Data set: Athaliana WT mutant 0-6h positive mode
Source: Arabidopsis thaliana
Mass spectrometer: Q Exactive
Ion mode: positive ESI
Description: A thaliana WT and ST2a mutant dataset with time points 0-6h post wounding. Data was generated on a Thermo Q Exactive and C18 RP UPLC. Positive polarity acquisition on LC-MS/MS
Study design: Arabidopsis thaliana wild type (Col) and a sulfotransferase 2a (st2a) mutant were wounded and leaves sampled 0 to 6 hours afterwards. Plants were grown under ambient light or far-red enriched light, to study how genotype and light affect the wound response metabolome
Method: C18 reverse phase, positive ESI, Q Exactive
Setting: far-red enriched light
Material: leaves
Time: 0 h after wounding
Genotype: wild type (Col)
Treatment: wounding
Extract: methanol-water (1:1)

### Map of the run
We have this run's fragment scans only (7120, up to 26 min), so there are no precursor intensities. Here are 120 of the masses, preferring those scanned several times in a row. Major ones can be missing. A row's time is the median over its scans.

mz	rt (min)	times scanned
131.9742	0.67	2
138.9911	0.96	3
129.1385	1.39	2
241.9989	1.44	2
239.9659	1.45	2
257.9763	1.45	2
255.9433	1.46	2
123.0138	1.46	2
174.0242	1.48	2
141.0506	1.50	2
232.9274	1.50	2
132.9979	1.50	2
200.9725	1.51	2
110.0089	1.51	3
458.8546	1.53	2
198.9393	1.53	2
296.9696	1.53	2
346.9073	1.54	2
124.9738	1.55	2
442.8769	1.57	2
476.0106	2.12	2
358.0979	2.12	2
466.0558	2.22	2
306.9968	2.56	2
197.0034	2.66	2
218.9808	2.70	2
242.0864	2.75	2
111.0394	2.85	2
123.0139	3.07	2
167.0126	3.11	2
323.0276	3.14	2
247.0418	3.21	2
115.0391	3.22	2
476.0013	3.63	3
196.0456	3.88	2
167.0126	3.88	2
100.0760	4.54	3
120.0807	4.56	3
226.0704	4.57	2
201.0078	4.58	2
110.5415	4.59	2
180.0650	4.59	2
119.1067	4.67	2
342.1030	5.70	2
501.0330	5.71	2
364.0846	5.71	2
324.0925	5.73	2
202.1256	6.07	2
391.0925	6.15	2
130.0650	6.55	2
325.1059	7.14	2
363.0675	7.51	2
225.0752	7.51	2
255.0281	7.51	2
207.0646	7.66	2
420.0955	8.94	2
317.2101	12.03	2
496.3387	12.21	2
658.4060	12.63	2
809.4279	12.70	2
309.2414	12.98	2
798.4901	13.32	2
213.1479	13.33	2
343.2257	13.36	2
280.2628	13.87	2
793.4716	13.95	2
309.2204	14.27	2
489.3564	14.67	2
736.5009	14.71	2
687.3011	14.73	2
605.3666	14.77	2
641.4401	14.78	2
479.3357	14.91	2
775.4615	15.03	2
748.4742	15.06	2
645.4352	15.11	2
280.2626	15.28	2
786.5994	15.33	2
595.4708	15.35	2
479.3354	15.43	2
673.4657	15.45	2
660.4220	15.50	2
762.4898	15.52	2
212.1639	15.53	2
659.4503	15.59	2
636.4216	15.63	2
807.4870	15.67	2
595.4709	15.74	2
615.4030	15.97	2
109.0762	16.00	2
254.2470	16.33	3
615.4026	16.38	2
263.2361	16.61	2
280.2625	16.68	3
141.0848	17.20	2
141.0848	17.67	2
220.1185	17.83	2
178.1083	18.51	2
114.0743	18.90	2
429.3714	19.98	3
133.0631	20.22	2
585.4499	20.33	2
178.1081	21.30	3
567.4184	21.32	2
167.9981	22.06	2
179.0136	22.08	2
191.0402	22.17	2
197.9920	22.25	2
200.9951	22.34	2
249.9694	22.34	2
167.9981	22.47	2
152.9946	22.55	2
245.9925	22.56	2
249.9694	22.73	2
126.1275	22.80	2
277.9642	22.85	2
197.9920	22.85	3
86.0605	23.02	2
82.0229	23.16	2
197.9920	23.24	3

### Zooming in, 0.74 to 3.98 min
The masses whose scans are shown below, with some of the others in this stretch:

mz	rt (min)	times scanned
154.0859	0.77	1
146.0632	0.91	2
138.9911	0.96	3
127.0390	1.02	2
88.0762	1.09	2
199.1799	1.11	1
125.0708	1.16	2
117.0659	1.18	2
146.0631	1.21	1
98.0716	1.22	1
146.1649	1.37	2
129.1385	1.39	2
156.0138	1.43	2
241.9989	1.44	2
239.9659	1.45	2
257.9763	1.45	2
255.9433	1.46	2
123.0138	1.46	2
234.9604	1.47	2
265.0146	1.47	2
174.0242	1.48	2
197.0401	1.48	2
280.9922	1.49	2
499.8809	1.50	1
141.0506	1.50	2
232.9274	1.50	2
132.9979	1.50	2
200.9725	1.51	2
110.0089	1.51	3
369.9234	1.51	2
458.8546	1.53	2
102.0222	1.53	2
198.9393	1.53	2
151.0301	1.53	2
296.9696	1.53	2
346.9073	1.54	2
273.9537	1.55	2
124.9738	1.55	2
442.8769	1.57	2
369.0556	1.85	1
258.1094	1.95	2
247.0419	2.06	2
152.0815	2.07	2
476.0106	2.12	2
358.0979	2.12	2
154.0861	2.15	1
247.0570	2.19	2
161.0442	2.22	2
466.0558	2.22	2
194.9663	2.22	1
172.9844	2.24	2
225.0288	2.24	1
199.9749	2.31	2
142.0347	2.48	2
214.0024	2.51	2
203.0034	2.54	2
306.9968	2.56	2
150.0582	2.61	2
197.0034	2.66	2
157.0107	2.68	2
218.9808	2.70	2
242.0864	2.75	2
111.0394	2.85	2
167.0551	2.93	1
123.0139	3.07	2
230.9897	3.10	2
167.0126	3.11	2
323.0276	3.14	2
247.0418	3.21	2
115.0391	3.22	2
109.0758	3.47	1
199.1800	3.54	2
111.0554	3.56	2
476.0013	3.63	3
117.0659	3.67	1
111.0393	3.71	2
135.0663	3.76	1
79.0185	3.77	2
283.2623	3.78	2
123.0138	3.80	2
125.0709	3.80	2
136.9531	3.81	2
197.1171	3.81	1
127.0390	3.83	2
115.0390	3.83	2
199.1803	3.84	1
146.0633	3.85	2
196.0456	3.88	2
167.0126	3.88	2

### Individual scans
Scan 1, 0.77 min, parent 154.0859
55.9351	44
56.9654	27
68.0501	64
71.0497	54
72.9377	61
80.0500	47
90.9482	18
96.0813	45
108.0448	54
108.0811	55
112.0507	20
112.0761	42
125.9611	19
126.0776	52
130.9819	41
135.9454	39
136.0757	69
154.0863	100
The ion is C8H12NO2+.
Assigned peaks:
- 154.0863 precursor
- 136.0757 C8H10NO+ loss of H2O
- 112.0761 C6H10NO+ loss of C2H2O
- 108.0811 C7H10N+ loss of CH2O2
- 108.0448 C6H6NO+ loss of C2H6O
- 96.0813 C6H10N+ loss of C2H2O2
- 80.0500 C5H6N+ loss of C3H6O2
- 71.0497 C4H7O+ loss of C4H5NO
- 68.0501 C4H6N+ loss of C4H6O2

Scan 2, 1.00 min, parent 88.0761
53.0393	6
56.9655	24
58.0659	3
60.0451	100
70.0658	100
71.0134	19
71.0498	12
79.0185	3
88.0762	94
C4H10NO+; most likely C4H9NO as [M+H]+. No structure assigned.
Structure candidates for C4H9NO [M+H]+, most likely first:
- N-ethylacetamide, CCNC(C)=O (0.41)
- 3-methylazetidin-2-ol, CC1CNC1O (0.06)
- 1-methylazetidin-2-ol, CN1CCC1O (0.06)
- 2-methylazetidin-2-ol, CC1(O)CCN1 (0.04)
- something else (0.43)
Assigned peaks:
- 88.0762 precursor
- 71.0498 C4H7O+ loss of NH3
- 70.0658 C4H8N+ loss of H2O
- 60.0451 C2H6NO+ loss of C2H4
- 53.0393 C4H5+ loss of H2O + NH3

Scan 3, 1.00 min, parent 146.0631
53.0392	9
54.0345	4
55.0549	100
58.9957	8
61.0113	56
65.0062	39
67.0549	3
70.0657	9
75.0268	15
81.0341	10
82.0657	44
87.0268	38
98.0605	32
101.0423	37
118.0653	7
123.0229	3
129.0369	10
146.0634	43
The ion is C6H12NOS+. Class: Sulfoxides.
Assigned peaks:
- 146.0634 precursor
- 129.0369 C6H9OS+ loss of NH3
- 101.0423 C5H9S+ loss of CH3NO
- 98.0605 C5H8NO+ loss of CH4S
- 87.0268 C4H7S+ loss of C2H5NO
- 82.0657 C5H8N+ loss of CH4OS
- 81.0341 C5H5O+
- 75.0268 C3H7S+ loss of C3H5NO
- 70.0657 C4H8N+ loss of C2H4OS
- 65.0062 CH5OS+ loss of C5H7N
- 61.0113 C2H5S+ loss of C4H7NO
- 58.9957 C2H3S+ loss of C4H9NO
- 55.0549 C4H7+ loss of C2H5NOS
- 54.0345 C3H4N+ loss of C3H8OS
- 53.0392 C4H5+ loss of C2H7NOS

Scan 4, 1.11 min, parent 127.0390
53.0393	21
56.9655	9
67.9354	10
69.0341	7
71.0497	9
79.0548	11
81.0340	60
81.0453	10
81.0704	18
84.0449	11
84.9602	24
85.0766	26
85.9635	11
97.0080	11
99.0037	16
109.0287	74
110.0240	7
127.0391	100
The ion is C6H7O3+.
Assigned peaks:
- 127.0391 precursor
- 109.0287 C6H5O2+ loss of H2O
- 81.0340 C5H5O+ loss of CH2O2
- 71.0497 C4H7O+ loss of C2O2
- 69.0341 C4H5O+ loss of C2H2O2
- 53.0393 C4H5+ loss of C2H2O3

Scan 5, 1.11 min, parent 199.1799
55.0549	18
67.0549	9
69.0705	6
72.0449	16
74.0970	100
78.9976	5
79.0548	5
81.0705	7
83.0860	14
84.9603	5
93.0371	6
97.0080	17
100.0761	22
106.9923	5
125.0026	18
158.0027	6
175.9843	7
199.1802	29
C11H23N2O+; most likely C11H22N2O as [M+H]+. No structure assigned.
Structure candidates for C11H22N2O [M+H]+, most likely first:
- 3-cyclohexyl-1,1-diethylurea, CCN(CC)C(=O)NC1CCCCC1 (0.25)
- 3-(cyclopentylmethyl)-1,1-diethylurea, CCN(CC)C(=O)NCC1CCCC1 (0.04)
- something else (0.71)
Assigned peaks:
- 199.1802 precursor
- 100.0761 C5H10NO+ loss of C6H13N
- 83.0860 C6H11+
- 81.0705 C6H9+
- 79.0548 C6H7+
- 74.0970 C4H12N+
- 72.0449 C3H6NO+
- 69.0705 C5H9+
- 67.0549 C5H7+
- 55.0549 C4H7+

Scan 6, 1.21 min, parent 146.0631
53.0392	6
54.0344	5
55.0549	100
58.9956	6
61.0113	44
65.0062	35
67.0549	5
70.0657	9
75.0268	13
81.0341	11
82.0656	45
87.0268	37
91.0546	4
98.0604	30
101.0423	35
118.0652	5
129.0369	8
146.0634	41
The ion is C6H12NOS+. Class: Sulfoxides.
Assigned peaks:
- 146.0634 precursor
- 129.0369 C6H9OS+ loss of NH3
- 101.0423 C5H9S+ loss of CH3NO
- 98.0604 C5H8NO+ loss of CH4S
- 87.0268 C4H7S+ loss of C2H5NO
- 82.0656 C5H8N+ loss of CH4OS
- 81.0341 C5H5O+
- 75.0268 C3H7S+ loss of C3H5NO
- 70.0657 C4H8N+ loss of C2H4OS
- 67.0549 C5H7+ loss of CH5NOS
- 65.0062 CH5OS+ loss of C5H7N
- 61.0113 C2H5S+ loss of C4H7NO
- 58.9956 C2H3S+ loss of C4H9NO
- 55.0549 C4H7+ loss of C2H5NOS
- 54.0344 C3H4N+ loss of C3H8OS
- 53.0392 C4H5+ loss of C2H7NOS

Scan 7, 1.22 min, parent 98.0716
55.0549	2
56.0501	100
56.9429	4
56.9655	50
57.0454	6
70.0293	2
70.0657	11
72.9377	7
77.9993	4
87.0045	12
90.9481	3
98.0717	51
C4H8N3+; most likely C4H7N3 as [M+H]+. No structure assigned.
Assigned peaks:
- 98.0717 precursor
- 57.0454 C2H5N2+ loss of C2H3N
- 56.0501 C3H6N+ loss of CH2N2

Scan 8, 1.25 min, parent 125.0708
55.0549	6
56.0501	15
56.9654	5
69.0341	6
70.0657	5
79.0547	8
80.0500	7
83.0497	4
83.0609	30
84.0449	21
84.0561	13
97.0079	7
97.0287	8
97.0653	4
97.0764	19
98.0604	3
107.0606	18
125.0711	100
The ion is C6H9N2O+.
Assigned peaks:
- 125.0711 precursor
- 107.0606 C6H7N2+ loss of H2O
- 98.0604 C5H8NO+ loss of HCN
- 97.0764 C5H9N2+ loss of CO
- 84.0449 C4H6NO+ loss of C2H3N
- 83.0609 C4H7N2+ loss of C2H2O
- 83.0497 C5H7O+ loss of CH2N2
- 80.0500 C5H6N+ loss of CH3NO
- 70.0657 C4H8N+ loss of C2HNO
- 69.0341 C4H5O+ loss of C2H4N2
- 56.0501 C3H6N+ loss of C3H3NO
- 55.0549 C4H7+ loss of C2H2N2O

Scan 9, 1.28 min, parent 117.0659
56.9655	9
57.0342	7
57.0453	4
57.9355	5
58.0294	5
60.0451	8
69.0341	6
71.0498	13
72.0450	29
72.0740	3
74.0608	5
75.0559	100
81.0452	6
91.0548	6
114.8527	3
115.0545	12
C4H9N2O2+; most likely C4H8N2O2 as [M+H]+. No structure assigned.
Structure candidates for C4H8N2O2 [M+H]+, most likely first:
- CC(=O)NNC(C)=O (0.20)
- N-Acetylglycinamide, CC(=O)NCC(N)=O (0.11)
- N-(formamidomethyl)acetamide, CC(=O)NCNC=O (0.05)
- something else (0.64)
Assigned peaks:
- 81.0452 C4H5N2+ loss of 2 H2O
- 75.0559 C2H7N2O+ loss of C2H2O
- 74.0608 C3H8NO+ loss of HNCO
- 72.0450 C3H6NO+ loss of CH3NO
- 60.0451 C2H6NO+ loss of C2H3NO
- 58.0294 C2H4NO+ loss of C2H5NO
- 57.0453 C2H5N2+ loss of C2H4O2
- 57.0342 C3H5O+ loss of CH4N2O

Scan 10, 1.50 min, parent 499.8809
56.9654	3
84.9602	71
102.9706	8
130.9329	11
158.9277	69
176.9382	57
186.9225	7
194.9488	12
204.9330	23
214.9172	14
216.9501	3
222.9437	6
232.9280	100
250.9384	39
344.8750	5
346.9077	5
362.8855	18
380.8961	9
Likely inorganic or metal-containing ion.

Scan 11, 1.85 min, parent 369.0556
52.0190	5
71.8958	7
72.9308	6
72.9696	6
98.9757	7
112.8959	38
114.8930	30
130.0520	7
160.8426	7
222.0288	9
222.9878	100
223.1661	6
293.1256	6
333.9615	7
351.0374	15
Likely inorganic or metal-containing ion.

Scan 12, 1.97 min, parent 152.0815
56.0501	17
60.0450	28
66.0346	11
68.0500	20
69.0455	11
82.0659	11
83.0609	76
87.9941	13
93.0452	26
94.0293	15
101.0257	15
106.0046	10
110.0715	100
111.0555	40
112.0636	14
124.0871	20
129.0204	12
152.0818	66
The ion is C7H10N3O+.
Assigned peaks:
- 152.0818 precursor
- 124.0871 C6H10N3+ loss of CO
- 111.0555 C5H7N2O+ loss of C2H3N
- 110.0715 C5H8N3+ loss of C2H2O
- 94.0293 C5H4NO+ loss of C2H6N2
- 93.0452 C5H5N2+ loss of C2H5NO
- 83.0609 C4H7N2+ loss of C3H3NO
- 82.0659 C5H8N+ loss of C2H2N2O
- 69.0455 C3H5N2+ loss of C4H5NO
- 68.0500 C4H6N+ loss of C3H4N2O
- 66.0346 C4H4N+ loss of C3H6N2O
- 60.0450 C2H6NO+ loss of C5H4N2
- 56.0501 C3H6N+ loss of C4H4N2O

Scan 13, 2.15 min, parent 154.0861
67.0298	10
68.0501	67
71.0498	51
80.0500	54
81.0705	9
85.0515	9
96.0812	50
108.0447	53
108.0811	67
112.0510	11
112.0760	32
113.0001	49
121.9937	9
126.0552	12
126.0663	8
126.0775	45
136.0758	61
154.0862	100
The ion is C8H12NO2+.
Assigned peaks:
- 154.0862 precursor
- 136.0758 C8H10NO+ loss of H2O
- 126.0552 C6H8NO2+ loss of C2H4
- 112.0760 C6H10NO+ loss of C2H2O
- 108.0811 C7H10N+ loss of CH2O2
- 108.0447 C6H6NO+ loss of C2H6O
- 96.0812 C6H10N+ loss of C2H2O2
- 81.0705 C6H9+ loss of C2H3NO2
- 80.0500 C5H6N+ loss of C3H6O2
- 71.0498 C4H7O+ loss of C4H5NO
- 68.0501 C4H6N+ loss of C4H6O2

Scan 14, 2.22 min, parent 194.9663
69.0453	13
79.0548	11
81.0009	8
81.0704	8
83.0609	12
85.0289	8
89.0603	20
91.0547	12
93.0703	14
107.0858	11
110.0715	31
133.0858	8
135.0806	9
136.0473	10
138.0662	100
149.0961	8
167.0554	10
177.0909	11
Unknown.

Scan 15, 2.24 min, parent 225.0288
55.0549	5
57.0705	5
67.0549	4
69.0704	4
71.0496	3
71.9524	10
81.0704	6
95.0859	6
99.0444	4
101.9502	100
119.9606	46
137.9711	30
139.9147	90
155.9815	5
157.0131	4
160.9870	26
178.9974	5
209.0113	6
Likely inorganic or metal-containing ion.

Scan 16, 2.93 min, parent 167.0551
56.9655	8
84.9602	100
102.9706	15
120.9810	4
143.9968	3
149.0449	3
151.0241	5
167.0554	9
C6H7N4O2+; most likely C6H6N4O2 as [M+H]+. No structure assigned. Much of the strong signal is not assigned to this ion.

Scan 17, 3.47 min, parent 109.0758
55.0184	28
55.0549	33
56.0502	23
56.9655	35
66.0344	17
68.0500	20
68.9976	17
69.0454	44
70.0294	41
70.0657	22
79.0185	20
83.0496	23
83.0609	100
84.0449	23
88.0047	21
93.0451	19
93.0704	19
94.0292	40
C6H9N2+; most likely C6H8N2 as [M+H]+. No structure assigned. Much of the strong signal is not assigned to this ion.

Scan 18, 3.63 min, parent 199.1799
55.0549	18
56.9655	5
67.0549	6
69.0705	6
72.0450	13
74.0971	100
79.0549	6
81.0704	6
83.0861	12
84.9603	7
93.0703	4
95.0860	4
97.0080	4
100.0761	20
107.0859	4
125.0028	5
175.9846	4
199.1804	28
C11H23N2O+; most likely C11H22N2O as [M+H]+. No structure assigned.
Structure candidates for C11H22N2O [M+H]+, most likely first:
- 3-cyclohexyl-1,1-diethylurea, CCN(CC)C(=O)NC1CCCCC1 (0.22)
- 3-(cyclopentylmethyl)-1,1-diethylurea, CCN(CC)C(=O)NCC1CCCC1 (0.04)
- something else (0.74)
Assigned peaks:
- 199.1804 precursor
- 100.0761 C5H10NO+ loss of C6H13N
- 95.0860 C7H11+
- 93.0703 C7H9+
- 83.0861 C6H11+
- 81.0704 C6H9+
- 79.0549 C6H7+
- 74.0971 C4H12N+
- 72.0450 C3H6NO+
- 69.0705 C5H9+
- 67.0549 C5H7+
- 55.0549 C4H7+

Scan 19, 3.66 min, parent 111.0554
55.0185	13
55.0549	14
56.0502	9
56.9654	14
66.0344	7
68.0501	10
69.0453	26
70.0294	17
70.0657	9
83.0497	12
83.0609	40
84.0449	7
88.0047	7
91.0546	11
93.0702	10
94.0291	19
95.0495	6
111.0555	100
The ion is C5H7N2O+.
Assigned peaks:
- 111.0555 precursor
- 94.0291 C5H4NO+ loss of NH3
- 84.0449 C4H6NO+ loss of HCN
- 83.0609 C4H7N2+ loss of CO
- 70.0294 C3H4NO+ loss of C2H3N
- 69.0453 C3H5N2+ loss of C2H2O
- 68.0501 C4H6N+ loss of HNCO
- 66.0344 C4H4N+ loss of CH3NO
- 56.0502 C3H6N+ loss of C2HNO
- 55.0549 C4H7+ loss of CN2O
- 55.0185 C3H3O+ loss of C2H4N2

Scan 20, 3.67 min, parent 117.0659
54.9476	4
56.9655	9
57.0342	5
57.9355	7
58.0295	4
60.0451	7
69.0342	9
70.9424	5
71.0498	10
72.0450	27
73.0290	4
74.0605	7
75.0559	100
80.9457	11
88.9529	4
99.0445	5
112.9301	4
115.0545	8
C4H9N2O2+; most likely C4H8N2O2 as [M+H]+. No structure assigned.
Structure candidates for C4H8N2O2 [M+H]+, most likely first:
- CC(=O)NNC(C)=O (0.20)
- N-Acetylglycinamide, CC(=O)NCC(N)=O (0.11)
- N-(formamidomethyl)acetamide, CC(=O)NCNC=O (0.05)
- something else (0.64)
Assigned peaks:
- 75.0559 C2H7N2O+ loss of C2H2O
- 74.0605 C3H8NO+ loss of HNCO
- 72.0450 C3H6NO+ loss of CH3NO
- 60.0451 C2H6NO+ loss of C2H3NO
- 57.0342 C3H5O+ loss of CH4N2O

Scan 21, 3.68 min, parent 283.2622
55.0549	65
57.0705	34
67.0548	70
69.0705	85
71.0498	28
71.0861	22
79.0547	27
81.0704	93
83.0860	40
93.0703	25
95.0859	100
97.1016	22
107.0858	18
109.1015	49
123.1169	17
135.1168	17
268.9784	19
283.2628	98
C18H35O2+; most likely C18H34O2 as [M+H]+. No structure assigned.
Assigned peaks:
- 283.2628 precursor
- 135.1168 C10H15+
- 123.1169 C9H15+
- 109.1015 C8H13+
- 107.0858 C8H11+
- 97.1016 C7H13+
- 95.0859 C7H11+
- 93.0703 C7H9+
- 83.0860 C6H11+
- 81.0704 C6H9+
- 79.0547 C6H7+
- 71.0861 C5H11+
- 71.0498 C4H7O+
- 69.0705 C5H9+
- 67.0548 C5H7+
- 57.0705 C4H9+
- 55.0549 C4H7+

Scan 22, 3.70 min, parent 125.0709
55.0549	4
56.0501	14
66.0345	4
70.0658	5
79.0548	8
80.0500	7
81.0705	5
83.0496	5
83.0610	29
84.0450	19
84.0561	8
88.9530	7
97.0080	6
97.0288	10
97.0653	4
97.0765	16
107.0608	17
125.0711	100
The ion is C6H9N2O+.
Assigned peaks:
- 125.0711 precursor
- 107.0608 C6H7N2+ loss of H2O
- 97.0765 C5H9N2+ loss of CO
- 84.0450 C4H6NO+ loss of C2H3N
- 83.0610 C4H7N2+ loss of C2H2O
- 83.0496 C5H7O+ loss of CH2N2
- 80.0500 C5H6N+ loss of CH3NO
- 70.0658 C4H8N+ loss of C2HNO
- 66.0345 C4H4N+ loss of C2H5NO
- 56.0501 C3H6N+ loss of C3H3NO
- 55.0549 C4H7+ loss of C2H2N2O

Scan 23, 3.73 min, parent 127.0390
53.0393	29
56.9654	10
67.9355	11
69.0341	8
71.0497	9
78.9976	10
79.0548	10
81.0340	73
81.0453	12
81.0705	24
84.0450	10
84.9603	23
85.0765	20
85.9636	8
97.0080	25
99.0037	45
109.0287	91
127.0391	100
The ion is C6H7O3+.
Assigned peaks:
- 127.0391 precursor
- 109.0287 C6H5O2+ loss of H2O
- 81.0340 C5H5O+ loss of CH2O2
- 71.0497 C4H7O+ loss of C2O2
- 69.0341 C4H5O+ loss of C2H2O2
- 53.0393 C4H5+ loss of C2H2O3

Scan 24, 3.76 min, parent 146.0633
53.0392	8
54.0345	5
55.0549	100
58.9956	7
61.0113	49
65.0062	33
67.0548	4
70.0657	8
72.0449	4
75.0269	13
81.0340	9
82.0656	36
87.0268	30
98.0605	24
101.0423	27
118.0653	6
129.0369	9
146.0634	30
The ion is C6H12NOS+.
Assigned peaks:
- 146.0634 precursor
- 129.0369 C6H9OS+ loss of NH3
- 101.0423 C5H9S+ loss of CH3NO
- 98.0605 C5H8NO+ loss of CH4S
- 87.0268 C4H7S+ loss of C2H5NO
- 82.0656 C5H8N+ loss of CH4OS
- 81.0340 C5H5O+
- 75.0269 C3H7S+ loss of C3H5NO
- 70.0657 C4H8N+ loss of C2H4OS
- 67.0548 C5H7+ loss of CH5NOS
- 65.0062 CH5OS+ loss of C5H7N
- 61.0113 C2H5S+ loss of C4H7NO
- 58.9956 C2H3S+ loss of C4H9NO
- 55.0549 C4H7+ loss of C2H5NOS
- 54.0345 C3H4N+ loss of C3H8OS
- 53.0392 C4H5+ loss of C2H7NOS

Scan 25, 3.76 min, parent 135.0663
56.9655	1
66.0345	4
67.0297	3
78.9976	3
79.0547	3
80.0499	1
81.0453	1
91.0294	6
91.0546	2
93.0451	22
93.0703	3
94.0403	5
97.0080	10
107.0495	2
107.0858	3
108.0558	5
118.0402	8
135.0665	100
C6H7N4+; most likely C6H6N4 as [M+H]+. No structure assigned. Class: Diazines.
Structure candidates for C6H6N4 [M+H]+, most likely first:
- 2-amino-4-methylpyrimidine-5-carbonitrile, Cc1nc(N)ncc1C#N (0.18)
- something else (0.82)
Assigned peaks:
- 135.0665 precursor
- 118.0402 C6H4N3+ loss of NH3
- 108.0558 C5H6N3+ loss of HCN
- 94.0403 C4H4N3+ loss of C2H3N
- 93.0451 C5H5N2+ loss of CH2N2
- 91.0294 C5H3N2+ loss of CH4N2
- 81.0453 C4H5N2+ loss of C2H2N2
- 80.0499 C5H6N+ loss of CHN3
- 67.0297 C3H3N2+ loss of C3H4N2
- 66.0345 C4H4N+ loss of C2H3N3

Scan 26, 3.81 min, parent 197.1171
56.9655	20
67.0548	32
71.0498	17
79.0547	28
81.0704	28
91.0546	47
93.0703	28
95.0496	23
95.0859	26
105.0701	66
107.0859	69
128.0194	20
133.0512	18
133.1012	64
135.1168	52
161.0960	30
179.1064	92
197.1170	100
Level 3: C11H16O3 | [M+H]+ | Loliolide or isomer | CC1(C)CC(O)CC2(C)OC(=O)C=C12.
Assigned peaks:
- 197.1170 precursor
- 179.1064 C11H15O2+ loss of H2O
- 161.0960 C11H13O+ loss of 2 H2O
- 135.1168 C10H15+ loss of CH2O3
- 133.1012 C10H13+ loss of CH2O2 + H2O
- 107.0859 C8H11+ loss of C3H6O3
- 105.0701 C8H9+ loss of C3H8O3
- 95.0859 C7H11+
- 95.0496 C6H7O+
- 93.0703 C7H9+
- 91.0546 C7H7+
- 81.0704 C6H9+
- 79.0547 C6H7+

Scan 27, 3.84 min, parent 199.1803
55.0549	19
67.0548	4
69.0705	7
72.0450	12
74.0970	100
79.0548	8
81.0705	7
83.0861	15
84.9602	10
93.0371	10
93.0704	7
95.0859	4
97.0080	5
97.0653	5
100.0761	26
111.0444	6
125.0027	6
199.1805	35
C11H23N2O+; most likely C11H22N2O as [M+H]+. No structure assigned.
Structure candidates for C11H22N2O [M+H]+, most likely first:
- 3-cyclohexyl-1,1-diethylurea, CCN(CC)C(=O)NC1CCCCC1 (0.07)
- 3-(cyclopentylmethyl)-1,1-diethylurea, CCN(CC)C(=O)NCC1CCCC1 (0.03)
- something else (0.90)
Assigned peaks:
- 199.1805 precursor
- 100.0761 C5H10NO+ loss of C6H13N
- 97.0653 C6H9O+
- 95.0859 C7H11+
- 93.0704 C7H9+
- 83.0861 C6H11+
- 81.0705 C6H9+
- 79.0548 C6H7+
- 74.0970 C4H12N+
- 72.0450 C3H6NO+
- 69.0705 C5H9+
- 67.0548 C5H7+
- 55.0549 C4H7+

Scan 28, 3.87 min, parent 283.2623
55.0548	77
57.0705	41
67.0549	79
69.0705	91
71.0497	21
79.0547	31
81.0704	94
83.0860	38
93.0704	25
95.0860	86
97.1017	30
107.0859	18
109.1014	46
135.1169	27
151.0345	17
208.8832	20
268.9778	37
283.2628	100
C18H35O2+; most likely C18H34O2 as [M+H]+. No structure assigned.
Assigned peaks:
- 283.2628 precursor
- 135.1169 C10H15+
- 109.1014 C8H13+
- 107.0859 C8H11+
- 97.1017 C7H13+
- 95.0860 C7H11+
- 93.0704 C7H9+
- 83.0860 C6H11+
- 81.0704 C6H9+
- 79.0547 C6H7+
- 71.0497 C4H7O+
- 69.0705 C5H9+
- 67.0549 C5H7+
- 57.0705 C4H9+
- 55.0548 C4H7+

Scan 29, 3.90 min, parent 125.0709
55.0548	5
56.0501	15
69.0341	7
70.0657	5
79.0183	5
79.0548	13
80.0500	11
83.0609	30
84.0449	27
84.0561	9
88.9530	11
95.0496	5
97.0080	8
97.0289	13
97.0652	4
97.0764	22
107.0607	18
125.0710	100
The ion is C6H9N2O+.
Assigned peaks:
- 125.0710 precursor
- 107.0607 C6H7N2+ loss of H2O
- 97.0764 C5H9N2+ loss of CO
- 84.0449 C4H6NO+ loss of C2H3N
- 83.0609 C4H7N2+ loss of C2H2O
- 80.0500 C5H6N+ loss of CH3NO
- 79.0183 C5H3O+ loss of CH6N2
- 70.0657 C4H8N+ loss of C2HNO
- 69.0341 C4H5O+ loss of C2H4N2
- 56.0501 C3H6N+ loss of C3H3NO
- 55.0548 C4H7+ loss of C2H2N2O

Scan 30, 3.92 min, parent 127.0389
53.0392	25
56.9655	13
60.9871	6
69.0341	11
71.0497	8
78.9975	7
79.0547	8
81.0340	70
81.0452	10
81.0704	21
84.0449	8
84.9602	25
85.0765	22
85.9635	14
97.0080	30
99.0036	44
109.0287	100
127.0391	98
The ion is C6H7O3+.
Assigned peaks:
- 127.0391 precursor
- 109.0287 C6H5O2+ loss of H2O
- 81.0340 C5H5O+ loss of CH2O2
- 71.0497 C4H7O+ loss of C2O2
- 69.0341 C4H5O+ loss of C2H2O2
- 53.0392 C4H5+ loss of C2H2O3

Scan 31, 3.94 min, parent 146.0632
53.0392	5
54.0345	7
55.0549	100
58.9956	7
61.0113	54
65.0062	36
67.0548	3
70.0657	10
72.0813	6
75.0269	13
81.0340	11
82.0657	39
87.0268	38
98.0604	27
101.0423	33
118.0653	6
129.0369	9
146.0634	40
The ion is C6H12NOS+. Class: Sulfoxides.
Assigned peaks:
- 146.0634 precursor
- 129.0369 C6H9OS+ loss of NH3
- 101.0423 C5H9S+ loss of CH3NO
- 98.0604 C5H8NO+ loss of CH4S
- 87.0268 C4H7S+ loss of C2H5NO
- 82.0657 C5H8N+ loss of CH4OS
- 81.0340 C5H5O+
- 75.0269 C3H7S+ loss of C3H5NO
- 72.0813 C4H10N+ loss of C2H2OS
- 70.0657 C4H8N+ loss of C2H4OS
- 65.0062 CH5OS+ loss of C5H7N
- 61.0113 C2H5S+ loss of C4H7NO
- 58.9956 C2H3S+ loss of C4H9NO
- 55.0549 C4H7+ loss of C2H5NOS
- 54.0345 C3H4N+ loss of C3H8OS
- 53.0392 C4H5+ loss of C2H7NOS

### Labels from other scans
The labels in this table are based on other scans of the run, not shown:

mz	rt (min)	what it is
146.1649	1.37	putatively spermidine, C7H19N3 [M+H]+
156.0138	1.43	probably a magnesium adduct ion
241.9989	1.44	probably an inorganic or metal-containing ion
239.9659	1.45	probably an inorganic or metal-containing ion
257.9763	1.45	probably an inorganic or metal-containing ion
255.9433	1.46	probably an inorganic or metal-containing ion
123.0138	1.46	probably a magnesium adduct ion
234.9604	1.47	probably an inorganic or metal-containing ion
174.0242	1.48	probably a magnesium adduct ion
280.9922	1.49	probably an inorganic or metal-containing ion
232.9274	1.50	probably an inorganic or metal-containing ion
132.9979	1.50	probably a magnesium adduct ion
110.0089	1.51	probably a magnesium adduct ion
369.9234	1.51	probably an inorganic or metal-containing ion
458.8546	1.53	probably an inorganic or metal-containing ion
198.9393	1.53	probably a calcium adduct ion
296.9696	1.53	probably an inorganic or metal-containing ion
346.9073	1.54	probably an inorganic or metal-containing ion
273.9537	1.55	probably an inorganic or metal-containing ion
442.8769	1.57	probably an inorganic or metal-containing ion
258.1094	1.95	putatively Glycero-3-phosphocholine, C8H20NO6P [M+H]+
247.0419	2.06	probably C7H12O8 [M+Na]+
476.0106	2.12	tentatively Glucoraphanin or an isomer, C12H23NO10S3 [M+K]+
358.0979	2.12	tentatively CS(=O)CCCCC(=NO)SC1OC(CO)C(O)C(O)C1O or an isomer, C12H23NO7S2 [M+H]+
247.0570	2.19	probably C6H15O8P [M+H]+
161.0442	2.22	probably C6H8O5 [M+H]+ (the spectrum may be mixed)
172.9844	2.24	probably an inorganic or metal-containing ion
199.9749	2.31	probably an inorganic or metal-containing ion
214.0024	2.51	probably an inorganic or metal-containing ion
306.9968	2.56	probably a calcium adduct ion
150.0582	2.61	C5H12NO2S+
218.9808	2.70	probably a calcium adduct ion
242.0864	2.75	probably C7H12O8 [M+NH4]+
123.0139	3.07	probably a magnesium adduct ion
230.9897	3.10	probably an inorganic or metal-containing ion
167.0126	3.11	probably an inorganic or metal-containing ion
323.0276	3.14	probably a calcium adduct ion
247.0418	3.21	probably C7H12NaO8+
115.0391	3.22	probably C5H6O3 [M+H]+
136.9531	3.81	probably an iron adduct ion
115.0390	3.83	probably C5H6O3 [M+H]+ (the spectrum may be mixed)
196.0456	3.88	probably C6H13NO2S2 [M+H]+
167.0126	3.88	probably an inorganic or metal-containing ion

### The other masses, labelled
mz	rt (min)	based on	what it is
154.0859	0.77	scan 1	C8H12NO2+
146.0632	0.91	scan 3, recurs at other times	C6H12NOS+ (perhaps background, or a peak's tail)
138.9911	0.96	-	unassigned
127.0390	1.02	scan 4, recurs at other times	C6H7O3+ (perhaps background, or a peak's tail)
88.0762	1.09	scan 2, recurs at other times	probably C4H9NO [M+H]+ (perhaps background, or a peak's tail)
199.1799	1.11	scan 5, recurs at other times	probably C11H22N2O [M+H]+ (perhaps background, or a peak's tail)
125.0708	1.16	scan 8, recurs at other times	C6H9N2O+ (perhaps background, or a peak's tail)
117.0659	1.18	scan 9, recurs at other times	probably C4H8N2O2 [M+H]+ (perhaps background, or a peak's tail)
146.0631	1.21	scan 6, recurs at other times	C6H12NOS+ (perhaps background, or a peak's tail)
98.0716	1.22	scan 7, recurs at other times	probably C4H7N3 [M+H]+ (perhaps background, or a peak's tail)
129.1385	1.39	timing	probably [M+H-NH3]+ of the molecule that gives 146.1649 (putatively spermidine)
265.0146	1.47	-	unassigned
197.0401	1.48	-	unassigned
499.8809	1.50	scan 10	probably an inorganic or metal-containing ion
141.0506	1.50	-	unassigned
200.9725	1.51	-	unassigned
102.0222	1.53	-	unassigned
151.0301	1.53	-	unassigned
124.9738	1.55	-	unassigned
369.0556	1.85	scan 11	probably an inorganic or metal-containing ion
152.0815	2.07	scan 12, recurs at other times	C7H10N3O+ (perhaps background, or a peak's tail)
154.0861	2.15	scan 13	C8H12NO2+
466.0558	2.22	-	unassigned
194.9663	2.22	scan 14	unassigned
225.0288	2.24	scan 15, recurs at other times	probably an inorganic or metal-containing ion (perhaps background, or a peak's tail)
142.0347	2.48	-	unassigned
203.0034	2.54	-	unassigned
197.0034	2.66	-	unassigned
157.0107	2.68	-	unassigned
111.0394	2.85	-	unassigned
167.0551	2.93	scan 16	probably C6H6N4O2 [M+H]+ (the spectrum may be mixed)
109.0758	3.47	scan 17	probably C6H8N2 [M+H]+ (the spectrum may be mixed)
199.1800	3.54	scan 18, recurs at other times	probably C11H22N2O [M+H]+ (perhaps background, or a peak's tail)
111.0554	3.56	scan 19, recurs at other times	C5H7N2O+ (perhaps background, or a peak's tail)
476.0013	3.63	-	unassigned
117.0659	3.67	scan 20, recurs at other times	probably C4H8N2O2 [M+H]+ (perhaps background, or a peak's tail)
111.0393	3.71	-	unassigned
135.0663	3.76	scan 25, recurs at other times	probably C6H6N4 [M+H]+ (perhaps background, or a peak's tail)
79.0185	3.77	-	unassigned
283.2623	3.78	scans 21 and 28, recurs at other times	probably C18H34O2 [M+H]+ (perhaps background, or a peak's tail)
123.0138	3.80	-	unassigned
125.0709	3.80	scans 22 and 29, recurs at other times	C6H9N2O+ (perhaps background, or a peak's tail)
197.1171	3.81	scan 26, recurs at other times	tentatively Loliolide or an isomer, C11H16O3 [M+H]+ (perhaps background, or a peak's tail)
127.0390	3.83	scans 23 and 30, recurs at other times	C6H7O3+ (perhaps background, or a peak's tail)
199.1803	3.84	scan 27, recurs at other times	probably C11H22N2O [M+H]+ (perhaps background, or a peak's tail)
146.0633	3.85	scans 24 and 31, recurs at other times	C6H12NOS+ (perhaps background, or a peak's tail)

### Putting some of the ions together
- At 1.37 min, 2 masses probably come from one molecule, putatively spermidine (C7H19N3): 146.1649 [M+H]+ and 129.1385 [M+H-NH3]+.